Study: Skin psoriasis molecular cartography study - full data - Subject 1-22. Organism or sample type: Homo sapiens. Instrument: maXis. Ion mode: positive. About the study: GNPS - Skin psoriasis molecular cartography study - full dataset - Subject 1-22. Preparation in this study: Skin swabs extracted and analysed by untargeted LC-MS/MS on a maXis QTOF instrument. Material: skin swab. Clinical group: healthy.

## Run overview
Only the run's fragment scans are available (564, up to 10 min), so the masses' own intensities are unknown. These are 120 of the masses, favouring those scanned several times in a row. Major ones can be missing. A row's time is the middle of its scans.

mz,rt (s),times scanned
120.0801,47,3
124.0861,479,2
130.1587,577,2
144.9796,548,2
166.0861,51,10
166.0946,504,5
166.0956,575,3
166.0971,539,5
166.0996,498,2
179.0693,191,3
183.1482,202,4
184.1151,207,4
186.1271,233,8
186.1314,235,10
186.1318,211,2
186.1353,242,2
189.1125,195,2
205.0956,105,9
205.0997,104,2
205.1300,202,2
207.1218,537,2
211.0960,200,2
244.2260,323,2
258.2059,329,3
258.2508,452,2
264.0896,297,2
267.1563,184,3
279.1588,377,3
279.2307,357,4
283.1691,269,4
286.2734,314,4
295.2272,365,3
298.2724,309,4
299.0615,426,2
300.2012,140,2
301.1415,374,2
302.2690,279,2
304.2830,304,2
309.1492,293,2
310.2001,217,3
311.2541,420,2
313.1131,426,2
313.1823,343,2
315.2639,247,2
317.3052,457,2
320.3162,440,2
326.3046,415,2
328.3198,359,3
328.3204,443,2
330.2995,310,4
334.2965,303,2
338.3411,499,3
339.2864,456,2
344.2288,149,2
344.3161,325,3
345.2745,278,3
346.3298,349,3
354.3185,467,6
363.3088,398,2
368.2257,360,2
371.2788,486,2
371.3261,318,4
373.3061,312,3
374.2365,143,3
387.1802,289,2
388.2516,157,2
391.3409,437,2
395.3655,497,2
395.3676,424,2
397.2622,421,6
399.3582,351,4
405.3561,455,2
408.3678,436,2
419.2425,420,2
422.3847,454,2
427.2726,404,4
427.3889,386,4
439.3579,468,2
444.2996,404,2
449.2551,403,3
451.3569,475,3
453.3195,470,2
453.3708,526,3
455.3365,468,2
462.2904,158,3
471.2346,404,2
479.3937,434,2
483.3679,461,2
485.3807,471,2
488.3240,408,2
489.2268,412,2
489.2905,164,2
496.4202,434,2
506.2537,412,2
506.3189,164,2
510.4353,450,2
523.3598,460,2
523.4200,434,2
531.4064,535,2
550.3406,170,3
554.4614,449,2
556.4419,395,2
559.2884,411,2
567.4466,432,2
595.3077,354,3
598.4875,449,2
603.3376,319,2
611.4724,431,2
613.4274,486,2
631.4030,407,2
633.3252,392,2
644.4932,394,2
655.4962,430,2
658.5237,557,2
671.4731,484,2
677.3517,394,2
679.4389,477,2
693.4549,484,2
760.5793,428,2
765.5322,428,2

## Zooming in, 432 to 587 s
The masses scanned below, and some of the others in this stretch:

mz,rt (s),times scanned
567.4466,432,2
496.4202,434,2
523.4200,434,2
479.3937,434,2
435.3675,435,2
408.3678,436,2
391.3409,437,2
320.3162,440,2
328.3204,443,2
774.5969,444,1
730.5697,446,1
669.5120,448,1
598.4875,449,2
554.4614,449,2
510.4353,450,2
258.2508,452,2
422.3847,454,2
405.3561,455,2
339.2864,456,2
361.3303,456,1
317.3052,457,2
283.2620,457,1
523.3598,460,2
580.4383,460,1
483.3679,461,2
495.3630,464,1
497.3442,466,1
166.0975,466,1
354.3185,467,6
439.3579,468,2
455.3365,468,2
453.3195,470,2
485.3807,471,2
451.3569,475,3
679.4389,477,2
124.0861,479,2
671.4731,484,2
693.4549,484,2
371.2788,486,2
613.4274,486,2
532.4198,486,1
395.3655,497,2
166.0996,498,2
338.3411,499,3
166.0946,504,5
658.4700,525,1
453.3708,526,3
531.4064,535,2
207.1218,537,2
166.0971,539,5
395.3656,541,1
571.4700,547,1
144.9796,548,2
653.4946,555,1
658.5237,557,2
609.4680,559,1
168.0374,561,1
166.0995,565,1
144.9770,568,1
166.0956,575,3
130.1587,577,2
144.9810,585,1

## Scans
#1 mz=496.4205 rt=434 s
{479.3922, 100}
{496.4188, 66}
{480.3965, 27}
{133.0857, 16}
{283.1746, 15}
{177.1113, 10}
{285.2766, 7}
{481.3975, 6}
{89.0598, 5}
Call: [M+NH4]+ of C26H54O7; a weak lead is 3,6,9,12,15,18-Hexaoxadotriacontan-1-ol, CCCCCCCCCCCCCCOCCOCCOCCOCCOCCOCCO or something close to it. Likely class: Organooxygen compounds.
Peaks: 496.4188: C26H58NO7+ precursor | 479.3922: C26H55O7+ (NH3 lost) | 283.1746: C12H27O7+

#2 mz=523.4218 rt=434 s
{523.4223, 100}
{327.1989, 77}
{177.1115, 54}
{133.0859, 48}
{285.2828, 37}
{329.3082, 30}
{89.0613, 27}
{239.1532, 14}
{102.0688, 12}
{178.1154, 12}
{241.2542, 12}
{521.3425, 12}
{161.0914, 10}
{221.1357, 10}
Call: Likely formula C28H58O8 ([M+H]+, ion C28H59O8+). A better scan would help confirm this.
Structure candidates for C28H58O8 [M+H]+, most likely first: CCCCCCCCCCCCCCOCCOCCOCCOCCOCCOCCOCCO (28%) | CCCCCCCOCCOCCOCCOCCOCCOCCOCCOC(CCC)CCC (6%) | CCCCCCCCCCOCCOCCOCCOCCOCCOCCOCCOCCCC (3%) | CCCCCCCCOCCOCCOCCOCCOCCOCCOCCOCCCCCC (3%) | none of these (60%)
Peaks: 523.4223: C28H59O8+ precursor | 327.1989: C14H31O8+ | 241.2542: C16H33O+

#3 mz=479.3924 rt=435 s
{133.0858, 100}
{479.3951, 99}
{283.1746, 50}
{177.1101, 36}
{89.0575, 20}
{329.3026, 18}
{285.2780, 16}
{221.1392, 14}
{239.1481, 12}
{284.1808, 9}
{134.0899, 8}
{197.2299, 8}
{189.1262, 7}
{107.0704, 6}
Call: Appears at about the same time as scan 1, and the two masses fit one molecule, C26H54O7, as [M+NH4]+ there and [M+H]+ here. That would make the ion C26H55O7+.
Structure candidates for C26H54O7 [M+H]+, most likely first: 3,6,9,12,15,18-Hexaoxadotriacontan-1-ol, CCCCCCCCCCCCCCOCCOCCOCCOCCOCCOCCO (47%) | none of these (53%)
Peaks: 479.3951: C26H55O7+ precursor | 329.3026: C20H41O3+ | 285.2780: C18H37O2+ | 283.1746: C12H27O7+ | 239.1481: C10H23O6+ | 189.1262: C13H17O+ | 107.0704: C4H11O3+

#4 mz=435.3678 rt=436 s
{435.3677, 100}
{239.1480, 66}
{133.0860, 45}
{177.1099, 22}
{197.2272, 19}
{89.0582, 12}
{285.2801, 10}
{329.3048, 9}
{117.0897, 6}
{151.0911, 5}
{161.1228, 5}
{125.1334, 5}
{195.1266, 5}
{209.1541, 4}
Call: Likely formula C24H50O6 ([M+H]+, ion C24H51O6+). Likely class: Organooxygen compounds.
Structure candidates for C24H50O6 [M+H]+, most likely first: CCCCCCCCCCCCCCOCCOCCOCCOCCOCCO (51%) | none of these (49%)
Peaks: 435.3677: C24H51O6+ precursor | 329.3048: C20H41O3+ | 285.2801: C18H37O2+ | 239.1480: C10H23O6+ | 209.1541: C13H21O2+ | 197.2272: C14H29+ | 125.1334: C9H17+ | 117.0897: C6H13O2+

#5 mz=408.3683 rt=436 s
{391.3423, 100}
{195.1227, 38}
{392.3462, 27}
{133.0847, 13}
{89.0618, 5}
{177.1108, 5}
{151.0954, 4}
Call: [M+NH4]+ of C22H46O5; a weak lead is 2-[2-[2-(2-tetradecoxyethoxy)ethoxy]ethoxy]ethanol, CCCCCCCCCCCCCCOCCOCCOCCOCCO or something close to it. Likely class: Organooxygen compounds.
Peaks: 391.3423: C22H47O5+ (NH3 lost) | 195.1227: C8H19O5+ | 151.0954: C6H15O4+

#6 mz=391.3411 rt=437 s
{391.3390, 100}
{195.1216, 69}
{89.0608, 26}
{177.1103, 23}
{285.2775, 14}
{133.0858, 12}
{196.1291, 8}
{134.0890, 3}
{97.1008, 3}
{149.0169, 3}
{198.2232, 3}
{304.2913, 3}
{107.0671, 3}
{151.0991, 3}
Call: Appears at about the same time as scan 5, and the two masses fit one molecule, C22H46O5, as [M+NH4]+ there and [M+H]+ here. That would make the ion C22H47O5+.
Structure candidates for C22H46O5 [M+H]+, most likely first: 2-[2-[2-(2-tetradecoxyethoxy)ethoxy]ethoxy]ethanol, CCCCCCCCCCCCCCOCCOCCOCCOCCO (47%) | none of these (53%)
Peaks: 391.3390: C22H47O5+ precursor | 285.2775: C18H37O2+ | 195.1216: C8H19O5+ | 97.1008: C7H13+

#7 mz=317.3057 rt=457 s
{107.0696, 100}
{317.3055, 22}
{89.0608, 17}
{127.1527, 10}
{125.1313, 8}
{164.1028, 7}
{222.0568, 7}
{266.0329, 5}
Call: Likely formula C19H40O3 ([M+H]+, ion C19H41O3+).
Structure candidates for C19H40O3 [M+H]+, most likely first: 2-(2-pentadecoxyethoxy)ethanol, CCCCCCCCCCCCCCCOCCOCCO (50%) | 2-[2-(3,7,11-trimethyldodecoxy)ethoxy]ethanol, CC(C)CCCC(C)CCCC(C)CCOCCOCCO (4%) | none of these (46%)
Peaks: 317.3055: C19H41O3+ precursor | 125.1313: C9H17+ | 107.0696: C4H11O3+

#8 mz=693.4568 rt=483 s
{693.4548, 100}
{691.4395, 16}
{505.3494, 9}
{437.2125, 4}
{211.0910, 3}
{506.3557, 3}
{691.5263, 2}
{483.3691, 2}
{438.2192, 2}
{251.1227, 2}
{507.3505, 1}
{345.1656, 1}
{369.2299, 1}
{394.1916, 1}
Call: The ion is C37H66NaO10+.

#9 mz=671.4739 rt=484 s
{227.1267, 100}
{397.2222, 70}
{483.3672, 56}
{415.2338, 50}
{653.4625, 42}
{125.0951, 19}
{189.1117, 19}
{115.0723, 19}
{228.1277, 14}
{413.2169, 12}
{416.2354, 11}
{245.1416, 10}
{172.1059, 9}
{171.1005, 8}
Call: Tentative composition C37H67O10+.
Peaks: 653.4625: C37H65O9+ (H2O lost) | 483.3672: C28H51O6+ | 415.2338: C21H35O8+ | 413.2169: C21H33O8+ | 397.2222: C21H33O7+ | 227.1267: C12H19O4+ | 189.1117: C9H17O4+ | 171.1005: C9H15O3+ | 125.0951: C8H13O+

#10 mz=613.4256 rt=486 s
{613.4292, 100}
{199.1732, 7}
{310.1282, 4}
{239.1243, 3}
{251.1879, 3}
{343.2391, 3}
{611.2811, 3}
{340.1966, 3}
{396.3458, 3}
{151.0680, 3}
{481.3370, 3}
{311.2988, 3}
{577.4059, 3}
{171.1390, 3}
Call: Precursor loses 2 H2O to 577.4059. Small ions: 171.1390 C10H19O2+. No confident formula. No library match.

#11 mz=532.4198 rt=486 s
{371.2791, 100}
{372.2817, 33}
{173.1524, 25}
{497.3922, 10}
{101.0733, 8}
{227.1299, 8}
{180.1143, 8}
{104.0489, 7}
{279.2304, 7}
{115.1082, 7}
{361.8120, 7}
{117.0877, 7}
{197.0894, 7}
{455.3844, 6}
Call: Tentative composition C29H58NO7+.
Peaks: 371.2791: C21H39O5+ | 279.2304: C18H31O2+ | 173.1524: C10H21O2+

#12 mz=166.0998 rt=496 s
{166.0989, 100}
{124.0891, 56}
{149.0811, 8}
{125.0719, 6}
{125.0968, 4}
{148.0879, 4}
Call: Tentative composition C6H17NO2P+. A better scan would help confirm this.
Peaks: 166.0989: C6H17NO2P+ precursor | 125.0719: C4H14O2P+ (C2H3N lost)

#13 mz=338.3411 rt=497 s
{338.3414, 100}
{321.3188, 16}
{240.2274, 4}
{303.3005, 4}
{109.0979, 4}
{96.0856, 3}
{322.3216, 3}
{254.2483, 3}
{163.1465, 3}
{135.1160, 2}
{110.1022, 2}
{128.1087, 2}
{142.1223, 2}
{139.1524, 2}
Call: The ion is C22H44NO+.

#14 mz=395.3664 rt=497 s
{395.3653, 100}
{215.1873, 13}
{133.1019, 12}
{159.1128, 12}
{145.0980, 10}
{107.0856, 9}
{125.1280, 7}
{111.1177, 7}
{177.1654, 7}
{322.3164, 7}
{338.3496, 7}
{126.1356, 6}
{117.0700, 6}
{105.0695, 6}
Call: Tentative composition C29H47+. A better scan would help confirm this.

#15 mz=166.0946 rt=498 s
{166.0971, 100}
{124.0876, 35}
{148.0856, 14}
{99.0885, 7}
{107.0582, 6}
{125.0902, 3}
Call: Formula candidates: C6H13N3NaO+, score 0.12. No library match.

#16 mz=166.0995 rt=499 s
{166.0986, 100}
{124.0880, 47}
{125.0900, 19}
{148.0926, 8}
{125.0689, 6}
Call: Tentative composition C6H17NO2P+. A better scan would help confirm this.

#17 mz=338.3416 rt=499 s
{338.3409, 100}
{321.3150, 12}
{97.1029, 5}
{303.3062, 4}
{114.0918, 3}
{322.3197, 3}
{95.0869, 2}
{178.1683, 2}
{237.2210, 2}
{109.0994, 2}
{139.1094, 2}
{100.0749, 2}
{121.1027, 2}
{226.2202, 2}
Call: The ion is C22H44NO+. A better scan would help confirm this.

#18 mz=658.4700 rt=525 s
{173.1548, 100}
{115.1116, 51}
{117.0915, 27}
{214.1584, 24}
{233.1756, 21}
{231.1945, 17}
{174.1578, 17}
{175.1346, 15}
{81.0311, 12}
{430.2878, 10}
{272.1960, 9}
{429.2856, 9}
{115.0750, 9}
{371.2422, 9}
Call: Small ions: 173.1548 C10H21O2+, 117.0915 C6H13O2+. No confident formula. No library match.

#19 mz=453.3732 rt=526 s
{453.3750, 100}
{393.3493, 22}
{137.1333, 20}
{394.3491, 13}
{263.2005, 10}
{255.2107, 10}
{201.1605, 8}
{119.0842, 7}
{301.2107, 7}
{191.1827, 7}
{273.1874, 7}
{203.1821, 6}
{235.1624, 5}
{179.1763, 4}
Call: Tentative composition C31H49O2+.

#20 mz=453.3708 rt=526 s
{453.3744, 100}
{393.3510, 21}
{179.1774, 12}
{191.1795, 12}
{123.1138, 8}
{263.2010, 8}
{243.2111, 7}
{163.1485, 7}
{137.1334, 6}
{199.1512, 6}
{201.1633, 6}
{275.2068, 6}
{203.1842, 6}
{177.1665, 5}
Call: Tentative composition C31H49O2+.

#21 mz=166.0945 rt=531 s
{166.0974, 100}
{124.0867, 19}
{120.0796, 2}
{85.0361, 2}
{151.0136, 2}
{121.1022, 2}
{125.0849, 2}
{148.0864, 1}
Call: Likely formula C8H11N3O ([M+H]+, ion C8H12N3O+).
Peaks: 166.0974: C8H12N3O+ precursor | 148.0864: C8H10N3+ (H2O lost) | 124.0867: C6H10N3+ (C2H2O lost)

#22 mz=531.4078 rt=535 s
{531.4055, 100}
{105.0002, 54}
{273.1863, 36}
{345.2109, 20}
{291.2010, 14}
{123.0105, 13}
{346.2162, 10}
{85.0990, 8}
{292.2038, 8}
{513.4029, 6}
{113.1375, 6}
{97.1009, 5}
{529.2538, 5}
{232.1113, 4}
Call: [M+H]+ of C30H58O5S; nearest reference CCCCCCCCCCCCOC(=O)CCSCCC(=O)OCCCCCCC(O)CCCCC, or a close isomer. Chain isomers are possible. Belongs to Organic acids and derivatives / Carboxylic acids and derivatives.
Peaks: 531.4055: C30H59O5S+ precursor | 345.2109: C18H33O4S+ | 292.2038: C18H28O3+• | 123.0105: C3H7O3S+ | 105.0002: C3H5O2S+ | 97.1009: C7H13+

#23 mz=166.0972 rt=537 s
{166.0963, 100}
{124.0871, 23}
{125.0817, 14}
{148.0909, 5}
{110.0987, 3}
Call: Likely formula C8H11N3O ([M+H]+, ion C8H12N3O+). A better scan would help confirm this.
Peaks: 166.0963: C8H12N3O+ precursor | 124.0871: C6H10N3+ (C2H2O lost)

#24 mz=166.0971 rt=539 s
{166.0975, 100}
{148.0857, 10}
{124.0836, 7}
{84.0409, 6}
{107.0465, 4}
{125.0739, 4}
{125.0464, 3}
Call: Tentative composition C8H12N3O+. A better scan would help confirm this.

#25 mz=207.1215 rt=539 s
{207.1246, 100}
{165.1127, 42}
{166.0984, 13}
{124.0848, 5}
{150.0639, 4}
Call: The ion is C10H15N4O+.
Peaks: 207.1246: C10H15N4O+ precursor | 166.0984: C8H12N3O+ (C2H3N lost) | 165.1127: C8H13N4+ (C2H2O lost)

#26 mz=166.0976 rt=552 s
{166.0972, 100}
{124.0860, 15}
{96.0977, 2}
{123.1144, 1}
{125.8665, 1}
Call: Likely formula C8H11N3O ([M+H]+, ion C8H12N3O+).
Peaks: 166.0972: C8H12N3O+ precursor | 124.0860: C6H10N3+ (C2H2O lost)

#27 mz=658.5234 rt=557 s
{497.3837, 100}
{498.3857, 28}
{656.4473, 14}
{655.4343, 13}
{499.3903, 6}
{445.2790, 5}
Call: Tentative composition C37H72NO8+.
Structure candidates for C37H68O8 [M+NH4]+, most likely first: CCCCC(CC)C(=O)OCC(COC(=O)C(CC)CCCC)(COC(=O)C(CC)CCCC)COC(=O)C(CC)CCCC (38%) | [3-octanoyloxy-2,2-bis(octanoyloxymethyl)propyl] octanoate, CCCCCCCC(=O)OCC(COC(=O)CCCCCCC)(COC(=O)CCCCCCC)COC(=O)CCCCCCC (8%) | CC(C)CCCCC(=O)OCC(COC(=O)CCCCC(C)C)(COC(=O)CCCCC(C)C)COC(=O)CCCCC(C)C (4%) | none of these (50%)
Peaks: 497.3837: C29H53O6+ | 445.2790: C23H41O8+

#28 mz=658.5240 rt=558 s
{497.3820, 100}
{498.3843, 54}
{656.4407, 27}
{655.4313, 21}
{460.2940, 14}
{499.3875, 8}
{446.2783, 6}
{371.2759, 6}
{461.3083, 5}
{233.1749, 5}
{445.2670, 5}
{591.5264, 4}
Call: Tentative composition C37H72NO8+.

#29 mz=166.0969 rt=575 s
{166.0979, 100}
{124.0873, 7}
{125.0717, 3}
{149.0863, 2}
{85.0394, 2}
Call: Tentative composition C8H12N3O+.
Peaks: 166.0979: C8H12N3O+ precursor | 125.0717: C6H9N2O+ (C2H3N lost) | 124.0873: C6H10N3+ (C2H2O lost) | 85.0394: C3H5N2O+ (C5H7N lost)

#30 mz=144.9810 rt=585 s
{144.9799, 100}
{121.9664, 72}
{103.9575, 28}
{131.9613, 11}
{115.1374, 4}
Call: Reads as iron adduct ion (FeC3H7NO2+).

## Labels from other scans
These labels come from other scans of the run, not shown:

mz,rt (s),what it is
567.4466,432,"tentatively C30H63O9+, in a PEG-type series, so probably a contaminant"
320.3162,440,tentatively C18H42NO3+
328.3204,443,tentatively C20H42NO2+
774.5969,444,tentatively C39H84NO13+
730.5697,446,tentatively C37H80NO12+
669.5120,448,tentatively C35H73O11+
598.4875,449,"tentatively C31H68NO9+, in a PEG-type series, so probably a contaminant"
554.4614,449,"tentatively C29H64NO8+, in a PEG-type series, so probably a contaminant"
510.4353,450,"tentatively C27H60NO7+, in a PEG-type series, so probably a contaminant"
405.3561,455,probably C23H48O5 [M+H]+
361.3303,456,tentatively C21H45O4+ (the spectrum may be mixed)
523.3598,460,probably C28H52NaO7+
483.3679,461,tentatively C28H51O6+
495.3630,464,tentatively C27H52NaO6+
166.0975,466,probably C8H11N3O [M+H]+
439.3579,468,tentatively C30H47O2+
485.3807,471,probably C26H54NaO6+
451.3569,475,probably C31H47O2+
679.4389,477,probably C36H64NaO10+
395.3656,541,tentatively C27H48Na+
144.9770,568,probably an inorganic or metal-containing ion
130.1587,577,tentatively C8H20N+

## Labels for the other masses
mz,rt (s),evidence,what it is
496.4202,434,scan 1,"tentatively 3,6,9,12,15,18-Hexaoxadotriacontan-1-ol or an isomer, C26H54O7 [M+NH4]+, usually a lab contaminant"
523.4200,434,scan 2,"probably C28H58O8 [M+H]+, in a PEG-type series, so probably a contaminant"
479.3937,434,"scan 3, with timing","probably [M+H]+ of the molecule that gives 496.4202 (tentatively 3,6,9,12,15,18-Hexaoxadotriacontan-1-ol or an isomer), usually a lab contaminant"
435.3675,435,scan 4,"probably C24H50O6 [M+H]+, in a PEG-type series, so probably a contaminant"
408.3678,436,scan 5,"tentatively 2-[2-[2-(2-tetradecoxyethoxy)ethoxy]ethoxy]ethanol or an isomer, C22H46O5 [M+NH4]+, usually a lab contaminant"
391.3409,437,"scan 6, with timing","probably [M+H]+ of the molecule that gives 408.3678 (C22H46O5), usually a lab contaminant"
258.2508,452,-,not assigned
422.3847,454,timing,probably [M+NH4]+ of the molecule that gives 405.3561 (C23H48O5)
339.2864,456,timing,probably [M+Na]+ of the molecule that gives 317.3052 (C19H40O3)
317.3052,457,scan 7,probably C19H40O3 [M+H]+
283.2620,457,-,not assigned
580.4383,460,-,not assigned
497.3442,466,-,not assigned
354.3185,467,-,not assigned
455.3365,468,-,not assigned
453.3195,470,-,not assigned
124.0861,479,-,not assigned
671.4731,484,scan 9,tentatively C37H67O10+
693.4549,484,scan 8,probably C37H66NaO10+
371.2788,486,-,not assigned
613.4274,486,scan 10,not assigned
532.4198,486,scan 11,tentatively C29H58NO7+
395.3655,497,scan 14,tentatively C29H47+
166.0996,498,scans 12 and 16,tentatively C6H17NO2P+
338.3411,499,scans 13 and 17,probably C22H44NO+
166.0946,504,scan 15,not assigned
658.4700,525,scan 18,not assigned
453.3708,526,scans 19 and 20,tentatively C31H49O2+
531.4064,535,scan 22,"tentatively CCCCCCCCCCCCOC(=O)CCSCCC(=O)OCCCCCCC(O)CCCCC or an isomer, C30H58O5S [M+H]+, usually a lab contaminant"
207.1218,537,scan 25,C10H15N4O+
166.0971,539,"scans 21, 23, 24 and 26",probably C8H11N3O [M+H]+
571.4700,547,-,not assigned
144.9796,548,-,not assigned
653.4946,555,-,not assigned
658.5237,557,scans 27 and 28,tentatively C37H72NO8+
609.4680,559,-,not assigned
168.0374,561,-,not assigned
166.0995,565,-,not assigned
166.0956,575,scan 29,tentatively C8H12N3O+
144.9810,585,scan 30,probably an iron adduct ion

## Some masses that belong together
- At 434 s, 2 masses probably come from one molecule, tentatively 3,6,9,12,15,18-Hexaoxadotriacontan-1-ol or an isomer (C26H54O7), usually a lab contaminant: 496.4202 [M+NH4]+ and 479.3937 [M+H]+.
- At 436 s, 2 masses probably come from one molecule, tentatively 2-[2-[2-(2-tetradecoxyethoxy)ethoxy]ethoxy]ethanol or an isomer (C22H46O5), usually a lab contaminant: 408.3678 [M+NH4]+ and 391.3409 [M+H]+.
- At 455 s, 2 masses probably come from one molecule, C23H48O5: 405.3561 [M+H]+ and 422.3847 [M+NH4]+.
- At 457 s, 2 masses probably come from one molecule, C19H40O3: 317.3052 [M+H]+ and 339.2864 [M+Na]+.